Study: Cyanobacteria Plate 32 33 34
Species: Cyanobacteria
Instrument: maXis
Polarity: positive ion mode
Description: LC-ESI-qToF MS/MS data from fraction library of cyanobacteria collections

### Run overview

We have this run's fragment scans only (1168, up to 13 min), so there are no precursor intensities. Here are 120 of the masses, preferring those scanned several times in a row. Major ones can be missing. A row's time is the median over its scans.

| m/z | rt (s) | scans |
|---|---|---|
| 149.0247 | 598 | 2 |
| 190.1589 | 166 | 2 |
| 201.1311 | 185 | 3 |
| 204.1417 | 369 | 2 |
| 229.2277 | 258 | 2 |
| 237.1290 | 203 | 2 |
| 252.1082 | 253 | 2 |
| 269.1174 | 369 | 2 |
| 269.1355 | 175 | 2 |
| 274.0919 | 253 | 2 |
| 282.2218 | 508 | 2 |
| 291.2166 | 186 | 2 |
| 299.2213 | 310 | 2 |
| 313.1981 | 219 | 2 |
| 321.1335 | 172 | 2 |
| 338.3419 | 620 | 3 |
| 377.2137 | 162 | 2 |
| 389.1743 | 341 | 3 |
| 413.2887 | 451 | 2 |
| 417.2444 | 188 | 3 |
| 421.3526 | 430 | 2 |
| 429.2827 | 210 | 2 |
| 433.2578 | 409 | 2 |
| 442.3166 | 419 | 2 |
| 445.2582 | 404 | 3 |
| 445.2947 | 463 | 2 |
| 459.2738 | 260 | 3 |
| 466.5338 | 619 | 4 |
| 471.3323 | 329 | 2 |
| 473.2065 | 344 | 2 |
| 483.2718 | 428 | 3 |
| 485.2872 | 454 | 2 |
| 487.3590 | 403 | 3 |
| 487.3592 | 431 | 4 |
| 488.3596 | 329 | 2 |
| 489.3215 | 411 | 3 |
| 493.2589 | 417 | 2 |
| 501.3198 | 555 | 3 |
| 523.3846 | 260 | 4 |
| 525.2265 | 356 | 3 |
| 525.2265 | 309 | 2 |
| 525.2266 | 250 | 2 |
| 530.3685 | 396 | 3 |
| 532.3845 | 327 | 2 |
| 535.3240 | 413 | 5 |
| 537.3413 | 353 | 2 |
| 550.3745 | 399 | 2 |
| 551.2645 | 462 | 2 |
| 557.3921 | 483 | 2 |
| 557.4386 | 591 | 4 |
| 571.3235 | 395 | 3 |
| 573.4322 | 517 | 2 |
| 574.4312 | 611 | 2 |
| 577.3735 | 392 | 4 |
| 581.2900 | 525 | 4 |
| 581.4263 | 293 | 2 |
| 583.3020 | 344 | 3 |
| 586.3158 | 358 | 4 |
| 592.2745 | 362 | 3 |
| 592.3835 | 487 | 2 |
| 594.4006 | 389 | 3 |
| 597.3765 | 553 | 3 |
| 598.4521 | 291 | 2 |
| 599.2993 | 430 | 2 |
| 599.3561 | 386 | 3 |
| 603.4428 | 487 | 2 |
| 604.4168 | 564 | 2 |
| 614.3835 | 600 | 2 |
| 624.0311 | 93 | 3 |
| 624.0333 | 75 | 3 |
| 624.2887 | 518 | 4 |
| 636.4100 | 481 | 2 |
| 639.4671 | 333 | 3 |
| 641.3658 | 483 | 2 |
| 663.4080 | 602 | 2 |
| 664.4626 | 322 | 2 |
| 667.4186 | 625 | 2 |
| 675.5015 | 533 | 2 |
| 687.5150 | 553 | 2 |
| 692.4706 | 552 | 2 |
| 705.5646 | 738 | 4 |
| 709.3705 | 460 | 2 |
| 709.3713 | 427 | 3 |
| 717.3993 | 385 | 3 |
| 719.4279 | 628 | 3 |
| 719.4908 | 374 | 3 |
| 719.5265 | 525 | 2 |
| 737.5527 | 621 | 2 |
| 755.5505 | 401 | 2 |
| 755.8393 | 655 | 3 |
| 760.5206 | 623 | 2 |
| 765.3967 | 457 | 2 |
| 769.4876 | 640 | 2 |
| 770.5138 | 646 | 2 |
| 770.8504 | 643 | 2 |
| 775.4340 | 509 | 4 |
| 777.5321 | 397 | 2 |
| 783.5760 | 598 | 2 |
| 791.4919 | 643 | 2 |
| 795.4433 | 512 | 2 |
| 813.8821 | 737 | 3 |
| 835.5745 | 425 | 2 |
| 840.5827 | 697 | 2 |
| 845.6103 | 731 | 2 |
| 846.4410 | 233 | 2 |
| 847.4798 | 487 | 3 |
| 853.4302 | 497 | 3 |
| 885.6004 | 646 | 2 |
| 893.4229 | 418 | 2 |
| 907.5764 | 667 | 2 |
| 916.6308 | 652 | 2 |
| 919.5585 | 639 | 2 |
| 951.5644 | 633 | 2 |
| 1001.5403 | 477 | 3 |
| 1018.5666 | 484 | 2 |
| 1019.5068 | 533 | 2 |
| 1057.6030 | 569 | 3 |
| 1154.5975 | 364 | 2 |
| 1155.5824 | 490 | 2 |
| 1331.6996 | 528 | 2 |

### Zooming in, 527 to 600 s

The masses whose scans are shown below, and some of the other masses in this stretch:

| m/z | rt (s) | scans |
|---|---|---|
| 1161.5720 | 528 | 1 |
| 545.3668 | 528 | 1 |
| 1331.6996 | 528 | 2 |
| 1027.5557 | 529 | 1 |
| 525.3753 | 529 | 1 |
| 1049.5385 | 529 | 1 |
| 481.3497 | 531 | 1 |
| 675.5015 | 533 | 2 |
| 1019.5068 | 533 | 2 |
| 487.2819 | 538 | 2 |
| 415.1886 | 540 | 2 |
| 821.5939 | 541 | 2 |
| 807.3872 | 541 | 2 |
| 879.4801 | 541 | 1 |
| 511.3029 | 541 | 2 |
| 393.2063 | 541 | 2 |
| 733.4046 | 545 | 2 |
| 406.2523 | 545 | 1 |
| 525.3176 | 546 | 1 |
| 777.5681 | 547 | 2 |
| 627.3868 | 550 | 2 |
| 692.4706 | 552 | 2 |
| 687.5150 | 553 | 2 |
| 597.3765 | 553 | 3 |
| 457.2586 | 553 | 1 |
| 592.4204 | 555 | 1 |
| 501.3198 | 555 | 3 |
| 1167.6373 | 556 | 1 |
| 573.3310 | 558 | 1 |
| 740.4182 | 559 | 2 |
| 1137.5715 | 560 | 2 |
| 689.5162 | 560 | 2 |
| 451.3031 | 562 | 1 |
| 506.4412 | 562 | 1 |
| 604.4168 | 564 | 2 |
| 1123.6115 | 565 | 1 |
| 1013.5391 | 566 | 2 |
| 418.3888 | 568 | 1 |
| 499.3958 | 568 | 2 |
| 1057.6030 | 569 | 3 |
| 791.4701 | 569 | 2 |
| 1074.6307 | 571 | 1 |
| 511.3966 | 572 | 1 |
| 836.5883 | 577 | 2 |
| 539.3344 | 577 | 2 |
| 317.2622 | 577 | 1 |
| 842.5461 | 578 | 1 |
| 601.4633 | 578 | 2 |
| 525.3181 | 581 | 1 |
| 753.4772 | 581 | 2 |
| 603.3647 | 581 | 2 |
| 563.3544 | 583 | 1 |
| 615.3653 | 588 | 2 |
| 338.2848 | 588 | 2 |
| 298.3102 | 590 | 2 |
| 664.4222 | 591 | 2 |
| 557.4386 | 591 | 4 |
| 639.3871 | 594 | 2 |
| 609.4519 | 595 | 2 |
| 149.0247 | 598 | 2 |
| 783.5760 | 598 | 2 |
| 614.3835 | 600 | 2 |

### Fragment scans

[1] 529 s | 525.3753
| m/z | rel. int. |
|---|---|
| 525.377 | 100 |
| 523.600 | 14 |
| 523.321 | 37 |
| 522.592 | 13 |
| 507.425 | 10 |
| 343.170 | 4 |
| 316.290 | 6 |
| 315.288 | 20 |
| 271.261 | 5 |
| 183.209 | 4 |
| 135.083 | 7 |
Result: Ion formula probably C28H54NaO7+. This scan alone may not settle the call.

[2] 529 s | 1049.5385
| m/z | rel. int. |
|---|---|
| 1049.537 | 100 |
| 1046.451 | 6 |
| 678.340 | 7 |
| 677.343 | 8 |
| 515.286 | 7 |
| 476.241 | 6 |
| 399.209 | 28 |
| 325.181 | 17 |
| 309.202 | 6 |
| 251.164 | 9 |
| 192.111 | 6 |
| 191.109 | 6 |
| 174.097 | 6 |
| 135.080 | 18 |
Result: Ion formula probably C63H78NaO12+. Another ion of the same compound would help confirm this. (p = 0.73).
Peak formulas, by exact mass: 1049.537 precursor; 515.286 C26H43O10+; 325.181 C21H25O3+; 309.202 C16H30NaO4+; 251.164 C15H23O3+

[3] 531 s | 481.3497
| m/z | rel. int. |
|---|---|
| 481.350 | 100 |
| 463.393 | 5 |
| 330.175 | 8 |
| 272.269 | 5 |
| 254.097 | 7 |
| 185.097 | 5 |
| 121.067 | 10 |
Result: Ion formula C26H50NaO6+; adduct and structure open. Another ion of the same compound would help confirm this.

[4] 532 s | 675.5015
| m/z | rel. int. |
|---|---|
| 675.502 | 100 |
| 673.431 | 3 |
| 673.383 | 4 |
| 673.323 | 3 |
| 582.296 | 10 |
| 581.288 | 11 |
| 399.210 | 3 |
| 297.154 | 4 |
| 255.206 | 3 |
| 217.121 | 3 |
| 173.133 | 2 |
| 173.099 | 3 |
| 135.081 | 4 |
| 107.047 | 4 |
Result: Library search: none. Formula: undetermined. Fragments with one fitting formula: 173.133 C13H17+.

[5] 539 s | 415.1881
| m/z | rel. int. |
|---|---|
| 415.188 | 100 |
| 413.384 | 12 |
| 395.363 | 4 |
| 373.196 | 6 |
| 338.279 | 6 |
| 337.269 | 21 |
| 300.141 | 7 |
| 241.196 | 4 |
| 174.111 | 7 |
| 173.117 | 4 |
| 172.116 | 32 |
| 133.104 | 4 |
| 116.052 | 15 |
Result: Ion formula probably C18H36N2NaOS3+. Another ion of the same compound would help confirm this.

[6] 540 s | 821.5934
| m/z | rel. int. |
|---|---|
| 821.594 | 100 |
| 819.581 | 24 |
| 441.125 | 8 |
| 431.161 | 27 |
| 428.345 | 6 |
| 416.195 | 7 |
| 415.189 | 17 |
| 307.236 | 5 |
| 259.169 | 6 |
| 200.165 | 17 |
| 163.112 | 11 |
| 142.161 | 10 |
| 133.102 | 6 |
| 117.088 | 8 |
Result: Ion formula probably C47H83NO8P+.

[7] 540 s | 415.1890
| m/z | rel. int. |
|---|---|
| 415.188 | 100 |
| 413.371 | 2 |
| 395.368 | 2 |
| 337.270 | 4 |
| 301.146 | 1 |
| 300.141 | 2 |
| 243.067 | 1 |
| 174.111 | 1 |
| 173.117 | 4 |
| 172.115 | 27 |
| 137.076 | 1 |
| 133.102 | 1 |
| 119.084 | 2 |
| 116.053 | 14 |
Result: C18H36N2NaOS3+; most likely C18H36N2OS3 as [M+Na]+. No structure assigned. Another ion of the same compound would help confirm this. (p = 0.80).
Peak formulas, by exact mass: 415.188 precursor; 300.141 C13H27NNaOS2+; 172.115 C9H18NS+; 133.102 C10H13+; 119.084 C9H11+; 116.053 C5H10NS+

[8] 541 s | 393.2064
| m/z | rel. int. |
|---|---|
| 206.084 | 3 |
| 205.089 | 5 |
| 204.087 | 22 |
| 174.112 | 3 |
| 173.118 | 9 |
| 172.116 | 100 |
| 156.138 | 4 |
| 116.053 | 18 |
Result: Elutes with scan 7, and the two masses fit one molecule, C18H36N2OS3, as [M+Na]+ there and [M+H]+ here. So this ion is probably C18H37N2OS3+.
Candidates for C18H36N2OS3 [M+H]+, with the chance of each: 19% CCCCN(CCCC)C(=O)SSC(=S)N(CCCC)CCCC (in silico); 81% other
Peak formulas, by exact mass: 204.087 C9H18NS2+; 172.116 C9H18NS+; 156.138 C9H18NO+; 116.053 C5H10NS+

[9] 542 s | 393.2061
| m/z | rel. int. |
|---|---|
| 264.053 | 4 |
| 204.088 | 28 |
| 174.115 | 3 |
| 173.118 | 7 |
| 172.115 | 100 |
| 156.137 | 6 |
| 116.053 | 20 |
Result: Elutes with scan 7, and the two masses fit one molecule, C18H36N2OS3, as [M+Na]+ there and [M+H]+ here. The ion is then C18H37N2OS3+.
Candidates for C18H36N2OS3 [M+H]+, with the chance of each: 10% CCCCN(CCCC)C(=O)SSC(=S)N(CCCC)CCCC (in silico); 5% CCCCN(CCCC)C(=S)S(=O)C(=S)N(CCCC)CCCC (in silico); 85% other
Peak formulas, by exact mass: 204.088 C9H18NS2+; 172.115 C9H18NS+; 116.053 C5H10NS+

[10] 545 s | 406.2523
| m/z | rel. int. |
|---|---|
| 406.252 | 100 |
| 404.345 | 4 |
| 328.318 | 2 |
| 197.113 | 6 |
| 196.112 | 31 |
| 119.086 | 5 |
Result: Tentatively diAMS, CC(C)(c1ccccc1)c1ccc(Nc2ccc(C(C)(C)c3ccccc3)cc2)cc1 or a related isomer (C30H31N, [M+H]+). (p = 0.63).
Candidates for C30H31N [M+H]+, with the chance of each: 39% diAMS, CC(C)(c1ccccc1)c1ccc(Nc2ccc(C(C)(C)c3ccccc3)cc2)cc1; 15% 3-methyl-N,N-bis(4-methylphenyl)-4-(3-phenylpropyl)aniline, Cc1ccc(N(c2ccc(C)cc2)c2ccc(CCCc3ccccc3)c(C)c2)cc1; 46% other
Peak formulas, by exact mass: 406.252 precursor; 196.112 C14H14N+; 119.086 C9H11+

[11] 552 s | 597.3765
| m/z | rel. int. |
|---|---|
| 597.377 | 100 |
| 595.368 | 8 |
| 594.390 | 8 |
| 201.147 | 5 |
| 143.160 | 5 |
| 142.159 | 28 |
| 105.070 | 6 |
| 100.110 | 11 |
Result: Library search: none. Formula: undetermined. Fragments with one fitting formula: 142.159 C9H20N+, 105.070 C8H9+.

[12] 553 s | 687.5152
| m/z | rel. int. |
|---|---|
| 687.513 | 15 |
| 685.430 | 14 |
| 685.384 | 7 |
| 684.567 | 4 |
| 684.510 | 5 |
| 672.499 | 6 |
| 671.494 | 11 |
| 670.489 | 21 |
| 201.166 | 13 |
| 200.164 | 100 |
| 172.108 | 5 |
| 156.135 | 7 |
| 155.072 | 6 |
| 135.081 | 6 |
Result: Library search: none. Formula: undetermined. Neutral losses: NH3 to 670.489.

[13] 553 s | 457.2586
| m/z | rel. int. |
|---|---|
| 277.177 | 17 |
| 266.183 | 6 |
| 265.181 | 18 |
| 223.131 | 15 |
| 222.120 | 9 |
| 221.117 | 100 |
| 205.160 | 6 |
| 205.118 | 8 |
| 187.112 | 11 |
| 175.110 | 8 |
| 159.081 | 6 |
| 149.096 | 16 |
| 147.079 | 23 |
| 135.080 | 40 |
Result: Ion formula probably C27H37O6+. (p = 0.78).
Candidates for C27H36O6 [M+H]+, with the chance of each: 18% CC(COc1ccc(C(C)(C)c2ccc(OCC(C)OCC3CO3)cc2)cc1)OCC1CO1; 13% CCCc1ccc(CCC(=O)OCC)cc1OCCCOc1cc(O)c(C(C)=O)cc1CC; 4% CCCc1c(CCC(=O)OCC)cccc1OCCCOc1cc(O)c(C(C)=O)cc1CC; 65% other
Peak formulas, by exact mass: 265.181 C16H25O3+; 221.117 C13H17O3+; 187.112 C13H15O+; 159.081 C11H11O+; 149.096 C10H13O+; 147.079 C10H11O+

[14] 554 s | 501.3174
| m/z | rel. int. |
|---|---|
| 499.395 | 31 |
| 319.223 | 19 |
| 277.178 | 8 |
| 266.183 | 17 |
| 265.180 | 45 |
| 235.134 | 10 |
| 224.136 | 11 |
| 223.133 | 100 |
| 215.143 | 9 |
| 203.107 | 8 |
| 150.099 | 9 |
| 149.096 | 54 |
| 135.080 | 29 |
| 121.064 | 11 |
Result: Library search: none. Formula candidates: C25H45N2O8+, score 0.22.

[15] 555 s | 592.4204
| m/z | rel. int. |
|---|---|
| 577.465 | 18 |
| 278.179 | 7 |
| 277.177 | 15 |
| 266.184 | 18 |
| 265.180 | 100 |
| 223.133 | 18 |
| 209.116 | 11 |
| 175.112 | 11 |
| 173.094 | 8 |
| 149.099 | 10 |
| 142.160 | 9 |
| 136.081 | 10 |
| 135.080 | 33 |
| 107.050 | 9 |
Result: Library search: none. Formula: undetermined. Fragments with one fitting formula: 142.160 C9H20N+, 107.050 C7H7O+.

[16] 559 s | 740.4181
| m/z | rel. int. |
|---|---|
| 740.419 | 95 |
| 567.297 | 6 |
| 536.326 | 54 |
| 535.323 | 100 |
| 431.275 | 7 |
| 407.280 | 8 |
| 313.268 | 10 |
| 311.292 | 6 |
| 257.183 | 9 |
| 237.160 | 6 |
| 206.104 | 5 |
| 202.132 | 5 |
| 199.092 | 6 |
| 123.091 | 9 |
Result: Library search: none. Formula: undetermined. Fragments with one fitting formula: 123.091 C7H11N2+.

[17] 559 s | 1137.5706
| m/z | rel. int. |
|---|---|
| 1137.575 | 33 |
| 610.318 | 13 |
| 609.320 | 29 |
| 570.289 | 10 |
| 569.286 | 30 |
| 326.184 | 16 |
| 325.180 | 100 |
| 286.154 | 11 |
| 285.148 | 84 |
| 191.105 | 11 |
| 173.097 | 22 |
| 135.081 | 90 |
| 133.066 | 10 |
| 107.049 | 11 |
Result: C72H81O12+; most likely C72H80O12 as [M+H]+. No structure assigned. (p = 0.78).
Peak formulas, by exact mass: 1137.575 precursor; 325.180 C21H25O3+; 285.148 C18H21O3+; 173.097 C12H13O+; 107.049 C7H7O+

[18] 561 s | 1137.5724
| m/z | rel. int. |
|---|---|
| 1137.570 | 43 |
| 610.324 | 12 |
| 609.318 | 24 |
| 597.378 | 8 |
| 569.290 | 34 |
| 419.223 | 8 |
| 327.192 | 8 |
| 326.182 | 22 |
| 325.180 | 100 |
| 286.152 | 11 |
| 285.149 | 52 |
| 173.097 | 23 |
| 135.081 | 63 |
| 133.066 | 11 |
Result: C72H81O12+; most likely C72H80O12 as [M+H]+. No structure assigned. (p = 0.78).
Peak formulas, by exact mass: 1137.570 precursor; 419.223 C27H31O4+; 325.180 C21H25O3+; 285.149 C18H21O3+; 173.097 C12H13O+; 133.066 C9H9O+

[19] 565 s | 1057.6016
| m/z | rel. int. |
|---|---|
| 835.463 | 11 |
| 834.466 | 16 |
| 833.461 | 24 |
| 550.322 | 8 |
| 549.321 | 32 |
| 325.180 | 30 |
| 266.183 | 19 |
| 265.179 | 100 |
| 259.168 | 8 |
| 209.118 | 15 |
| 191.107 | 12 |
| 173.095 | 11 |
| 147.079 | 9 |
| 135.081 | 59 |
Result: C65H85O12+; most likely C65H84O12 as [M+H]+. No structure assigned. (p = 0.83). Class: Benzene and substituted derivatives.
Candidates for C65H84O12 [M+H]+, with the chance of each: 14% CCCCOCC(O)COc1ccc(C(C)(C)c2ccc(OCC(O)COc3ccc(C(C)(C)c4ccc(OCC(O)COc5ccc(C(C)(C)c6ccc(OCC(O)COCCCC)cc6)cc5)cc4)cc3)cc2)cc1 (in silico); 7% CC(C)COCC(O)COc1ccc(C(C)(C)c2ccc(OCC(O)COc3ccc(C(C)(C)c4ccc(OCC(O)COc5ccc(C(C)(C)c6ccc(OCC(O)COCC(C)C)cc6)cc5)cc4)cc3)cc2)cc1 (in silico); 79% other
Peak formulas, by exact mass: 835.463 C48H67O12+; 834.466 C52H66O9+•; 833.461 C52H65O9+; 325.180 C21H25O3+; 265.179 C16H25O3+; 259.168 C17H23O2+; 209.118 C12H17O3+; 191.107 C12H15O2+; 173.095 C12H13O+

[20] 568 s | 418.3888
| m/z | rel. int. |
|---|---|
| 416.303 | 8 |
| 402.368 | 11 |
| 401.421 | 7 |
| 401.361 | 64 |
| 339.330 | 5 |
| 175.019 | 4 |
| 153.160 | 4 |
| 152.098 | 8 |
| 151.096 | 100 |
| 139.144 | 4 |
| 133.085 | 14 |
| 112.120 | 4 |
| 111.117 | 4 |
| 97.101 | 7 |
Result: Tentatively 2-[2-[2-[(Z)-octadec-9-enoxy]ethoxy]ethoxy]ethanol, CCCCCCCCC=CCCCCCCCCOCCOCCOCCO or a related isomer (C24H48O4, [M+NH4]+). (p = 0.62). Class: Organooxygen compounds.
Peak formulas, by exact mass: 401.361 C24H49O4+ (loss of NH3); 151.096 C6H15O4+; 97.101 C7H13+

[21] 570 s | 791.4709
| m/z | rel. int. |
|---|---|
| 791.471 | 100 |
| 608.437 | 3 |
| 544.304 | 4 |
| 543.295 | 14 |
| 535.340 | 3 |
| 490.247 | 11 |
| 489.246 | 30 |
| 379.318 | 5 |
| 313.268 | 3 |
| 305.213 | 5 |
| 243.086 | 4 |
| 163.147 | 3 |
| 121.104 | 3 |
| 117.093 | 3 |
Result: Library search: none. Formula: undetermined.

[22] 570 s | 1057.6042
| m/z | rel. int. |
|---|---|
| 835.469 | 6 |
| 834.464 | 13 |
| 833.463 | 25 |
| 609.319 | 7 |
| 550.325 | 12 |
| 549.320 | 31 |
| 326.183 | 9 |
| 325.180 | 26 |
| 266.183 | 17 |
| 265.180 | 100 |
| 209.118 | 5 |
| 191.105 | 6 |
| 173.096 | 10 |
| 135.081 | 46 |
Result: C65H85O12+; most likely C65H84O12 as [M+H]+. No structure assigned. (p = 0.84). Class: Benzene and substituted derivatives.
Candidates for C65H84O12 [M+H]+, with the chance of each: 14% CCCCOCC(O)COc1ccc(C(C)(C)c2ccc(OCC(O)COc3ccc(C(C)(C)c4ccc(OCC(O)COc5ccc(C(C)(C)c6ccc(OCC(O)COCCCC)cc6)cc5)cc4)cc3)cc2)cc1 (in silico); 7% CC(C)COCC(O)COc1ccc(C(C)(C)c2ccc(OCC(O)COc3ccc(C(C)(C)c4ccc(OCC(O)COc5ccc(C(C)(C)c6ccc(OCC(O)COCC(C)C)cc6)cc5)cc4)cc3)cc2)cc1 (in silico); 79% other
Peak formulas, by exact mass: 834.464 C52H66O9+•; 833.463 C52H65O9+; 609.319 C39H45O6+; 325.180 C21H25O3+; 265.180 C16H25O3+; 209.118 C12H17O3+; 173.096 C12H13O+

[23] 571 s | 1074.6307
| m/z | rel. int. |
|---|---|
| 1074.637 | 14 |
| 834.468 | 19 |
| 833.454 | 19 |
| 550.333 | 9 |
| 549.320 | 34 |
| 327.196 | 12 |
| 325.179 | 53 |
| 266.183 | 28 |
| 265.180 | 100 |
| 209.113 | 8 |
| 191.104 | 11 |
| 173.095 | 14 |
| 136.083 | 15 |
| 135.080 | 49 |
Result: Comes out with scan 19, and together they fit one molecule, C65H84O12, as [M+H]+ there and [M+NH4]+ here. That would make the ion C65H88NO12+.
Peak formulas, by exact mass: 1074.637 precursor; 834.468 C52H66O9+•; 833.454 C51H63NO9+•; 327.196 C21H27O3+; 325.179 C21H25O3+; 265.180 C16H25O3+; 173.095 C12H13O+

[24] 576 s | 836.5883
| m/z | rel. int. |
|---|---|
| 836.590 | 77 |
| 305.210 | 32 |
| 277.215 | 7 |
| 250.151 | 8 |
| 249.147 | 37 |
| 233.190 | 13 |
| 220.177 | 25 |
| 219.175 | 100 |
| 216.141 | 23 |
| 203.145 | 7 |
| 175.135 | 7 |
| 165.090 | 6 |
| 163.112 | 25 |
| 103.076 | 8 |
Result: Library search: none. Formula: undetermined. Fragments with one fitting formula: 163.112 C11H15O+, 103.076 C5H11O2+.

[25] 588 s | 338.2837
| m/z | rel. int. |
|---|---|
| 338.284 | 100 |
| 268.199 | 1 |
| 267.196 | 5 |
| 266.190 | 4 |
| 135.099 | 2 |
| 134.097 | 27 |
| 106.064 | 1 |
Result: Ion formula probably C24H36N+. This scan alone may not settle the call. (p = 0.67).
Peak formulas, by exact mass: 338.284 precursor; 266.190 C19H24N+ (loss of C5H12); 134.097 C9H12N+

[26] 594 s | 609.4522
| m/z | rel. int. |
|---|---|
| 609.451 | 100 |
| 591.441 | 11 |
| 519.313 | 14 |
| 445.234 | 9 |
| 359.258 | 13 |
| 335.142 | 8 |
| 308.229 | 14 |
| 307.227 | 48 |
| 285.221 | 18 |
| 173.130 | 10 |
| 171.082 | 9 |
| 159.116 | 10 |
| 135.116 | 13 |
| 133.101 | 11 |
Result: Ion formula probably C39H61O5+.
Peak formulas, by exact mass: 609.451 precursor; 591.441 C39H59O4+ (loss of H2O); 359.258 C23H35O3+; 307.227 C19H31O3+; 285.221 C20H29O+; 159.116 C12H15+; 135.116 C10H15+; 133.101 C10H13+

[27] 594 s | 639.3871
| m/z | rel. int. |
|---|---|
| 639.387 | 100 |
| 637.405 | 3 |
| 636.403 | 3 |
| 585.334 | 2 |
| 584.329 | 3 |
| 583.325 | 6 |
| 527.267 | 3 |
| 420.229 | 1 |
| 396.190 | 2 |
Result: Ion formula probably C36H56NaO8+. (p = 0.59).
Peak formulas, by exact mass: 639.387 precursor; 583.325 C32H48NaO8+ (loss of C4H8); 420.229 C25H33NaO4+•; 396.190 C22H29NaO5+•

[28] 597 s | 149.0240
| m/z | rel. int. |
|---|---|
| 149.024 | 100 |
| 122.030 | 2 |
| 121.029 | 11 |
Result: Ion formula C8H5O3+; adduct and structure open. (p = 1.00).
Peak formulas, by exact mass: 149.024 precursor; 121.029 C7H5O2+ (loss of CO)

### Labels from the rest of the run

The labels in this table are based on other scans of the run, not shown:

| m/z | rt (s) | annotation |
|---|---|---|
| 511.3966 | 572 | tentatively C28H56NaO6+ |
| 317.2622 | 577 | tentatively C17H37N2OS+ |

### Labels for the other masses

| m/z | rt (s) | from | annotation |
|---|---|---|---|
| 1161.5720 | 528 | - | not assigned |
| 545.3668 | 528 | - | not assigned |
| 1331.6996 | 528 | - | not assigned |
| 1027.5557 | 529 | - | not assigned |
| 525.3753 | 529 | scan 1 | tentatively C28H54NaO7+ |
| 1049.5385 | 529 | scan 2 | tentatively C63H78NaO12+ |
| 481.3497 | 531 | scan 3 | probably C26H50NaO6+ |
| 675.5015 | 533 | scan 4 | not assigned |
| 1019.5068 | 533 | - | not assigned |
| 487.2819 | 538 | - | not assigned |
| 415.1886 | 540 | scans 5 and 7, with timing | probably [M+Na]+ of the molecule that gives 393.2063 (C18H36N2OS3) |
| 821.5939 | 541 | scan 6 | perhaps an isotope peak of C47H83NO8P+ |
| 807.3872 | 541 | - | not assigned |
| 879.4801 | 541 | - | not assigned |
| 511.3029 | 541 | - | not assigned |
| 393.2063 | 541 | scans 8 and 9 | probably C18H36N2OS3 [M+H]+ |
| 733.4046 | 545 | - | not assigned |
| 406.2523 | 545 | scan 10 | tentatively diAMS or an isomer, C30H31N [M+H]+, usually a lab contaminant |
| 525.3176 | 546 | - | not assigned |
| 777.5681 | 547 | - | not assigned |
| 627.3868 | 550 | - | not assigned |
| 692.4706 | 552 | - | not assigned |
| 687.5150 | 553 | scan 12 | not assigned |
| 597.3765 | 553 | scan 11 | not assigned |
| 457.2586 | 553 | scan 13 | tentatively C27H37O6+ |
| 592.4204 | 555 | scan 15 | not assigned |
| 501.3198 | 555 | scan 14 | not assigned |
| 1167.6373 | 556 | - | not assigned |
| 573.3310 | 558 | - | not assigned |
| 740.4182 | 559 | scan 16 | not assigned |
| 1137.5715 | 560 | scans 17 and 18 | probably C72H80O12 [M+H]+ |
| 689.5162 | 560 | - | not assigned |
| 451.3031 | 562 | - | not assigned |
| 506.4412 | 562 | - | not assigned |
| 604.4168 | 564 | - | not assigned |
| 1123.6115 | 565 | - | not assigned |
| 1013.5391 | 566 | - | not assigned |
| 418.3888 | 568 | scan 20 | tentatively 2-[2-[2-[(Z)-octadec-9-enoxy]ethoxy]ethoxy]ethanol or an isomer, C24H48O4 [M+NH4]+, usually a lab contaminant |
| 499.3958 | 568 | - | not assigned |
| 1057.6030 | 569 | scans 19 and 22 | probably C65H84O12 [M+H]+ |
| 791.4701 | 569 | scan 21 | not assigned |
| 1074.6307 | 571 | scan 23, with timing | probably [M+NH4]+ of the molecule that gives 1057.6030 (C65H84O12) |
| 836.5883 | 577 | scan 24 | not assigned |
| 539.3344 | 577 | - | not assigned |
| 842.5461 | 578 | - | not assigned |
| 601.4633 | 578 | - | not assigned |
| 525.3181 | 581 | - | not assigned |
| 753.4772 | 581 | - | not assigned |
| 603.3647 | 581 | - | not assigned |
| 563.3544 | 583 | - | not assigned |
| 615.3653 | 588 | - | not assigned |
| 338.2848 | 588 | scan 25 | tentatively C24H36N+ |
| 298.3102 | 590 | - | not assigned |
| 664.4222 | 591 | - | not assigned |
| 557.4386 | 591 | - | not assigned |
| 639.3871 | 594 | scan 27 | tentatively C36H56NaO8+ |
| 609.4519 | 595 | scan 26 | tentatively C39H61O5+ |
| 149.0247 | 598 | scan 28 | C8H5O3+ |
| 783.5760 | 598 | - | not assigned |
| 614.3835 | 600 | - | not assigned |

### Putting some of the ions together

- At 541 s, 2 masses probably come from one molecule, C18H36N2OS3: 393.2063 [M+H]+ and 415.1886 [M+Na]+.
- At 569 s, 2 masses probably come from one molecule, C65H84O12: 1057.6030 [M+H]+ and 1074.6307 [M+NH4]+.